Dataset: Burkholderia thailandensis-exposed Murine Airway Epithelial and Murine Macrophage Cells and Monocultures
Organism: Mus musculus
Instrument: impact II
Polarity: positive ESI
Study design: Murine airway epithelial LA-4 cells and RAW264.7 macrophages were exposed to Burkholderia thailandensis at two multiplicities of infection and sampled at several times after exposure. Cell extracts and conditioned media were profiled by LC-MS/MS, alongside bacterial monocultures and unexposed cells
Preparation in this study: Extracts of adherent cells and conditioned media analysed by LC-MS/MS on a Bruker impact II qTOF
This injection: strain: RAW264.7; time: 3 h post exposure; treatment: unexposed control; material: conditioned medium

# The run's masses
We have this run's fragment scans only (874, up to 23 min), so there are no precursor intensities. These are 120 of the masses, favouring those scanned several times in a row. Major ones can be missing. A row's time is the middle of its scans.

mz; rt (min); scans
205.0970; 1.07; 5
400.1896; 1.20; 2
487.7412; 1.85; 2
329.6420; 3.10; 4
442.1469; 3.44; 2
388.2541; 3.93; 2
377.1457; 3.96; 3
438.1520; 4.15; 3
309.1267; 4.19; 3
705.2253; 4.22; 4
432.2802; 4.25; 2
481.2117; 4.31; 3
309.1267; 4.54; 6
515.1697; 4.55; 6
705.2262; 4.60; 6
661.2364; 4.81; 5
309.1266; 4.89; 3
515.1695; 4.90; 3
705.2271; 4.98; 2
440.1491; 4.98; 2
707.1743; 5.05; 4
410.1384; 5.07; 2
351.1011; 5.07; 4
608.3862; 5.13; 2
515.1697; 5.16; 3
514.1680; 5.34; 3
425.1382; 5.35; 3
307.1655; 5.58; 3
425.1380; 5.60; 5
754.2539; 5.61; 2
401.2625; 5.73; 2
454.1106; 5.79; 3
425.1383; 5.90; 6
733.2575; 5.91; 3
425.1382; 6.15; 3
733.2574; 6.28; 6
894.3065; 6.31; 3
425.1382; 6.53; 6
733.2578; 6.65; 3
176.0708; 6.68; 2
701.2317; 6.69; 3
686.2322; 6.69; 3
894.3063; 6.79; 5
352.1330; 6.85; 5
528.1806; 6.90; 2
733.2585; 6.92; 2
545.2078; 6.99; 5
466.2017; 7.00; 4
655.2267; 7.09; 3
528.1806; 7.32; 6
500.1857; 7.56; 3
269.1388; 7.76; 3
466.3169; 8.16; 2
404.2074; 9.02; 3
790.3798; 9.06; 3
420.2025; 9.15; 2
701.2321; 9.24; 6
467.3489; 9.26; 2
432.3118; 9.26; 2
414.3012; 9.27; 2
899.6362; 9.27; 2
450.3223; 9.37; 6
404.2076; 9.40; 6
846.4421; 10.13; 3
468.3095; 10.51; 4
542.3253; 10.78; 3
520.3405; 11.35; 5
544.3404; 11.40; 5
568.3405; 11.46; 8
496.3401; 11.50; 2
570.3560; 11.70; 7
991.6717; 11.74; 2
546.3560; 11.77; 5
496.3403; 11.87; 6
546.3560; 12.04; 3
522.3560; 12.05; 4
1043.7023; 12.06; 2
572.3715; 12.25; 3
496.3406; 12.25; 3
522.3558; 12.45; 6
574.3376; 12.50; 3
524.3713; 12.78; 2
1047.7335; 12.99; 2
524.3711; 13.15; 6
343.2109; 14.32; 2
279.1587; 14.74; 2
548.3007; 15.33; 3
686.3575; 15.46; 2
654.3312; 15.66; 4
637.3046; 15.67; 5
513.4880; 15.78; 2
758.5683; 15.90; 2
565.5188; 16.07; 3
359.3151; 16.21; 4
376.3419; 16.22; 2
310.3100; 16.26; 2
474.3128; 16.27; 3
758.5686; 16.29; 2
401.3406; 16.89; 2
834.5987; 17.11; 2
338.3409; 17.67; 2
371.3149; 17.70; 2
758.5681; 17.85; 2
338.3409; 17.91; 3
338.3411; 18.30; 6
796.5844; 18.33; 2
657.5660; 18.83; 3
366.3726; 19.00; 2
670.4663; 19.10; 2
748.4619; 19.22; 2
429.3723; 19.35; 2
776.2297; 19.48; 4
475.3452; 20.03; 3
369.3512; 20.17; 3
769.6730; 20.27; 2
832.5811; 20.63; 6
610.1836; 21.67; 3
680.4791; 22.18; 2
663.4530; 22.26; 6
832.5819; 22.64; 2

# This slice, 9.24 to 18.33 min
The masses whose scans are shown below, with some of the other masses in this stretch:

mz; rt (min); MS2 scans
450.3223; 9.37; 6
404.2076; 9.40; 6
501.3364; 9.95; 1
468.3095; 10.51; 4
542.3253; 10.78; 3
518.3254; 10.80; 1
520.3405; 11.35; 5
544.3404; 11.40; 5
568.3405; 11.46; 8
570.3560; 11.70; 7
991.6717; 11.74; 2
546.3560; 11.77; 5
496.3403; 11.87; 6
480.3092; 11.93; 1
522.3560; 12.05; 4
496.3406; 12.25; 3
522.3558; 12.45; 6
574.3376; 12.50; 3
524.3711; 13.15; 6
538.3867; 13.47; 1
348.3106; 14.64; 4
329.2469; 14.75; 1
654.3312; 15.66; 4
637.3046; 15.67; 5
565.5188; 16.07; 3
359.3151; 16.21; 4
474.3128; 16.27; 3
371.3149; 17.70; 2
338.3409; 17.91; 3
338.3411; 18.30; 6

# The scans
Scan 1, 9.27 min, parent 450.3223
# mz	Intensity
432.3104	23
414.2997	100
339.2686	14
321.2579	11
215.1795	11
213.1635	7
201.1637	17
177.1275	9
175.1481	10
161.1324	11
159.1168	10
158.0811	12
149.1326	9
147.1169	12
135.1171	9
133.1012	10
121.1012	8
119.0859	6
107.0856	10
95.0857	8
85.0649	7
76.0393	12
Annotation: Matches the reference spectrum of Glycoursodeoxycholic acid. Formula C26H43NO5, ion [M+H]+, structure C1(O)CCC2(C)C(C1)CC(O)C1C2CCC2(C)C(C(C)CCC(=O)NCC(=O)O)CCC12. The spectrum does not separate it from glycodeoxycholic acid (CC(CCC(=O)NCC(=O)O)C1CCC2C3CCC4CC(O)CCC4(C)C3CC(O)C12C). Class: Steroids and steroid derivatives.
Peak formulas, by exact mass:
- 76.0393 = C2H6NO2+
- 85.0649 = C5H9O+
- 95.0857 = C7H11+
- 107.0856 = C8H11+
- 119.0859 = C9H11+
- 121.1012 = C9H13+
- 133.1012 = C10H13+
- 135.1171 = C10H15+
- 147.1169 = C11H15+
- 149.1326 = C11H17+
- 158.0811 = C7H12NO3+
- 159.1168 = C12H15+
- 161.1324 = C12H17+
- 175.1481 = C13H19+
- 177.1275 = C12H17O+
- 201.1637 = C15H21+
- 213.1635 = C16H21+
- 215.1795 = C16H23+
- 321.2579 = C24H33+
- 339.2686 = C24H35O+
- 414.2997 = C26H40NO3+ (2 H2O lost)
- 432.3104 = C26H42NO4+ (H2O lost)

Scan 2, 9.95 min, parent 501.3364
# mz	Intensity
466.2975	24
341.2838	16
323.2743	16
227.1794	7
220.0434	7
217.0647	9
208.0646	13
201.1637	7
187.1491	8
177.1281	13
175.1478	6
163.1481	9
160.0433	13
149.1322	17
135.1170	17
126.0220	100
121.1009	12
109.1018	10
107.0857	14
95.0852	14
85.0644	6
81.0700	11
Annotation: Level 3: C26H45NO5S | [M+NH4]+ | Taurolithocholic acid or isomer | CC(CCC(=O)NCCS(=O)(=O)O)C1CCC2C3CCC4CC(O)CCC4(C)C3CCC12C The isomer (((7b)-7-hydroxy-24-oxocholan-24-yl)amino)ethanesulfonic acid (CC(CCC(=O)NCCS(=O)(=O)O)C1CCC2C3C(O)CC4CCCCC4(C)C3CCC12C) fits about as well. Compound class: Lipids and lipid-like molecules > Steroids and steroid derivatives.
Peak formulas, by exact mass:
- 81.0700 = C6H9+
- 85.0644 = C5H9O+
- 95.0852 = C7H11+
- 107.0857 = C8H11+
- 109.1018 = C8H13+
- 121.1009 = C9H13+
- 126.0220 = C2H8NO3S+
- 135.1170 = C10H15+
- 149.1322 = C11H17+
- 163.1481 = C12H19+
- 175.1478 = C13H19+
- 177.1281 = C12H17O+
- 187.1491 = C14H19+
- 201.1637 = C15H21+
- 208.0646 = C7H14NO4S+
- 227.1794 = C17H23+
- 323.2743 = C24H35+
- 341.2838 = C24H37O+

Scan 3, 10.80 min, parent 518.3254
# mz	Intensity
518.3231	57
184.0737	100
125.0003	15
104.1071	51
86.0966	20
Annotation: lysophosphatidylcholine; LPC 18:3; C26H48NO7P; [M+H]+.
Peak formulas, by exact mass:
- 86.0966 = C5H12N+
- 104.1071 = C5H14NO+
- 125.0003 = C2H6O4P+
- 184.0737 = C5H15NO4P+
- 518.3231 = C26H49NO7P+ (precursor)

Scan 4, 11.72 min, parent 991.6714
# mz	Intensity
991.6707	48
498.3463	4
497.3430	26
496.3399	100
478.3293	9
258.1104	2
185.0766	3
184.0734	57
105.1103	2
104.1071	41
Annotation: The ion is C48H101N2O14P2+. Confidence 0.98. Likely class: Glycerophospholipids.
Peak formulas, by exact mass:
- 104.1071 = C5H14NO+
- 184.0734 = C5H15NO4P+
- 991.6707 = C48H101N2O14P2+ (precursor)

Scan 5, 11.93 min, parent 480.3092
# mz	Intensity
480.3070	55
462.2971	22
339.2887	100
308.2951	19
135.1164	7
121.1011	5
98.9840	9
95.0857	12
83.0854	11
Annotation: Fragments are those of a lysophosphatidylethanolamine. Mass fits LPE 18:1, C23H46NO7P, as [M+H]+.
Peak formulas, by exact mass:
- 83.0854 = C6H11+
- 95.0857 = C7H11+
- 98.9840 = H4O4P+
- 121.1011 = C9H13+
- 135.1164 = C10H15+
- 308.2951 = C20H38NO+ (C3H9O6P lost)
- 339.2887 = C21H39O3+ (C2H8NO4P lost)
- 462.2971 = C23H45NO6P+ (H2O lost)
- 480.3070 = C23H47NO7P+ (precursor)

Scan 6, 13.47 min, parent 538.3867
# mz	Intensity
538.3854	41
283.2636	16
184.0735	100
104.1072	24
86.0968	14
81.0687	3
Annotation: Lipid: LPC 19:0 (C27H56NO7P, [M+H]+). Branching and the place of the chain on the backbone are not determined.
Peak formulas, by exact mass:
- 86.0968 = C5H12N+
- 104.1072 = C5H14NO+
- 184.0735 = C5H15NO4P+
- 283.2636 = C18H35O2+
- 538.3854 = C27H57NO7P+ (precursor)

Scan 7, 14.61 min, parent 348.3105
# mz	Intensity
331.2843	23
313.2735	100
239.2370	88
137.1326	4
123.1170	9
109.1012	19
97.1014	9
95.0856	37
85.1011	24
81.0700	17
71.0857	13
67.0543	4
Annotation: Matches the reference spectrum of MG 16:0: C19H38O4, ion [M+NH4]+. Class: monoacylglycerol.
Peak formulas, by exact mass:
- 71.0857 = C5H11+
- 81.0700 = C6H9+
- 85.1011 = C6H13+
- 95.0856 = C7H11+
- 97.1014 = C7H13+
- 109.1012 = C8H13+
- 123.1170 = C9H15+
- 137.1326 = C10H17+
- 239.2370 = C16H31O+
- 313.2735 = C19H37O3+ (H2O + NH3 lost)
- 331.2843 = C19H39O4+ (NH3 lost)

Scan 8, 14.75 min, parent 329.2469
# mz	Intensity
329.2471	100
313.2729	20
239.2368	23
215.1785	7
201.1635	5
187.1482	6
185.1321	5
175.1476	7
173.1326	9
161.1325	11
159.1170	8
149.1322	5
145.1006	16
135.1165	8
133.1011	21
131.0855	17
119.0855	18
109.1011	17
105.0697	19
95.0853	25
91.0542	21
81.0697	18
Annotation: The ion is C22H33O2+. Confidence 1.00.
Peak formulas, by exact mass:
- 81.0697 = C6H9+
- 91.0542 = C7H7+
- 95.0853 = C7H11+
- 105.0697 = C8H9+
- 109.1011 = C8H13+
- 119.0855 = C9H11+
- 131.0855 = C10H11+ (C12H22O2 lost)
- 133.1011 = C10H13+ (C12H20O2 lost)
- 135.1165 = C10H15+ (C12H18O2 lost)
- 145.1006 = C11H13+ (C11H20O2 lost)
- 149.1322 = C11H17+ (C11H16O2 lost)
- 159.1170 = C12H15+ (C10H18O2 lost)
- 161.1325 = C12H17+ (C10H16O2 lost)
- 173.1326 = C13H17+ (C9H16O2 lost)
- 175.1476 = C13H19+ (C9H14O2 lost)
- 185.1321 = C14H17+ (C8H16O2 lost)
- 187.1482 = C14H19+ (C8H14O2 lost)
- 201.1635 = C15H21+ (C7H12O2 lost)
- 215.1785 = C16H23+ (C6H10O2 lost)
- 329.2471 = C22H33O2+ (precursor)

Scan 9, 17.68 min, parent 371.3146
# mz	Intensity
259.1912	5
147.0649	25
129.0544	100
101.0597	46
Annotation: The ion is C22H43O4+. Confidence 0.97.
Peak formulas, by exact mass:
- 101.0597 = C5H9O2+
- 129.0544 = C6H9O3+
- 147.0649 = C6H11O4+
- 259.1912 = C14H27O4+ (C8H16 lost)

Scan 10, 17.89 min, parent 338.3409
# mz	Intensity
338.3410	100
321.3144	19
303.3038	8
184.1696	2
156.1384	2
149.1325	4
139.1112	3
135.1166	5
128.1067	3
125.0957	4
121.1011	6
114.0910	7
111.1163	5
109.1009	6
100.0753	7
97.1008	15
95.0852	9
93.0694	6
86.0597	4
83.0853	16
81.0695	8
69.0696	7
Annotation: Level 3: C22H43NO | [M+H]+ | FA 22:1 amide or isomer. Compound class: fatty acid amide.
Peak formulas, by exact mass:
- 69.0696 = C5H9+
- 81.0695 = C6H9+
- 83.0853 = C6H11+
- 86.0597 = C4H8NO+
- 93.0694 = C7H9+
- 95.0852 = C7H11+
- 97.1008 = C7H13+
- 100.0753 = C5H10NO+
- 109.1009 = C8H13+
- 111.1163 = C8H15+
- 114.0910 = C6H12NO+
- 121.1011 = C9H13+
- 125.0957 = C8H13O+
- 128.1067 = C7H14NO+
- 135.1166 = C10H15+
- 139.1112 = C9H15O+ (C13H29N lost)
- 149.1325 = C11H17+
- 156.1384 = C9H18NO+ (C13H26 lost)
- 184.1696 = C11H22NO+ (C11H22 lost)
- 303.3038 = C22H39+ (H2O + NH3 lost)
- 321.3144 = C22H41O+ (NH3 lost)
- 338.3410 = C22H44NO+ (precursor)

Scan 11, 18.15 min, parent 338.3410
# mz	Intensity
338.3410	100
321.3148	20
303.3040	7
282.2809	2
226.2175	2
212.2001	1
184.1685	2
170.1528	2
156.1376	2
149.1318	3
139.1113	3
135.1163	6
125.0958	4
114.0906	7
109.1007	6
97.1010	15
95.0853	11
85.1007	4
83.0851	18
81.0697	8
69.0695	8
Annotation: C22H43NO, [M+H]+: FA 22:1 amide or an isomer (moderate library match). The chain is known only by its carbons and double bonds. (fatty acid amide).
Peak formulas, by exact mass:
- 69.0695 = C5H9+
- 81.0697 = C6H9+
- 83.0851 = C6H11+
- 95.0853 = C7H11+
- 97.1010 = C7H13+
- 109.1007 = C8H13+
- 114.0906 = C6H12NO+
- 135.1163 = C10H15+
- 149.1318 = C11H17+
- 303.3040 = C22H39+ (H2O + NH3 lost)
- 321.3148 = C22H41O+ (NH3 lost)
- 338.3410 = C22H44NO+ (precursor)

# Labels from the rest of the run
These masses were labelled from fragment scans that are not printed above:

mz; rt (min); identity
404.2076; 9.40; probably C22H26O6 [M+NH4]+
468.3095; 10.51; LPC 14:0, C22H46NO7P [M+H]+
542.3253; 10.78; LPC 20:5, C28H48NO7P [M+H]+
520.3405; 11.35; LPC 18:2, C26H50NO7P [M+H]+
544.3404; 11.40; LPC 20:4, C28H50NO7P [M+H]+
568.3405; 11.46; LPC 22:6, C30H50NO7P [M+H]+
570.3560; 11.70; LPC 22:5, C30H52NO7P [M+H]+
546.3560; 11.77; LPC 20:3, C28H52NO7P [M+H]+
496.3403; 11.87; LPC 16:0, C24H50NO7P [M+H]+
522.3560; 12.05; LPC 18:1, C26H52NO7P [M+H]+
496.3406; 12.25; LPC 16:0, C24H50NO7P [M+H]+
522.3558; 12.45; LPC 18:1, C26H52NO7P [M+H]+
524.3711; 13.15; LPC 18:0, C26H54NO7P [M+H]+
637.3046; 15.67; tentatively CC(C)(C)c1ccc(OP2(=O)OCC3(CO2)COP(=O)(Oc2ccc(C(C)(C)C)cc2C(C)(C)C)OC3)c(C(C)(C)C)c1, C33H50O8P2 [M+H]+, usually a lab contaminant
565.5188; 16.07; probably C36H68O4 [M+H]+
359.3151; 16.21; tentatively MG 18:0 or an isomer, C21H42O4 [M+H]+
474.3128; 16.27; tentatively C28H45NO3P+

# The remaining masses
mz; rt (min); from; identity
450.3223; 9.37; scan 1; putatively Glycoursodeoxycholic acid or an isomer, C26H43NO5 [M+H]+
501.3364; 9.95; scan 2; tentatively Taurolithocholic acid or an isomer, C26H45NO5S [M+NH4]+
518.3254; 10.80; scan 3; LPC 18:3, C26H48NO7P [M+H]+
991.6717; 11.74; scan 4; C48H101N2O14P2+
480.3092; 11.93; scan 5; LPE 18:1, C23H46NO7P [M+H]+
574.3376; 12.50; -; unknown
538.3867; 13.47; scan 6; LPC 19:0, C27H56NO7P [M+H]+
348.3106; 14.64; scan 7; putatively MG 16:0, C19H38O4 [M+NH4]+
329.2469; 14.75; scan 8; C22H33O2+
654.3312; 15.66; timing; probably [M+NH4]+ of the molecule that gives 637.3046 (C33H50O8P2), usually a lab contaminant
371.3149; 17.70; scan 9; C22H43O4+
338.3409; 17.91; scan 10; tentatively FA 22:1 amide or an isomer, C22H43NO [M+H]+, usually a lab contaminant
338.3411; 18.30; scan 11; tentatively FA 22:1 amide or an isomer, C22H43NO [M+H]+, usually a lab contaminant

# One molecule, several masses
- At 15.67 min, 2 masses probably come from one molecule, tentatively CC(C)(C)c1ccc(OP2(=O)OCC3(CO2)COP(=O)(Oc2ccc(C(C)(C)C)cc2C(C)(C)C)OC3)c(C(C)(C)C)c1 (C33H50O8P2), usually a lab contaminant: 637.3046 [M+H]+ and 654.3312 [M+NH4]+.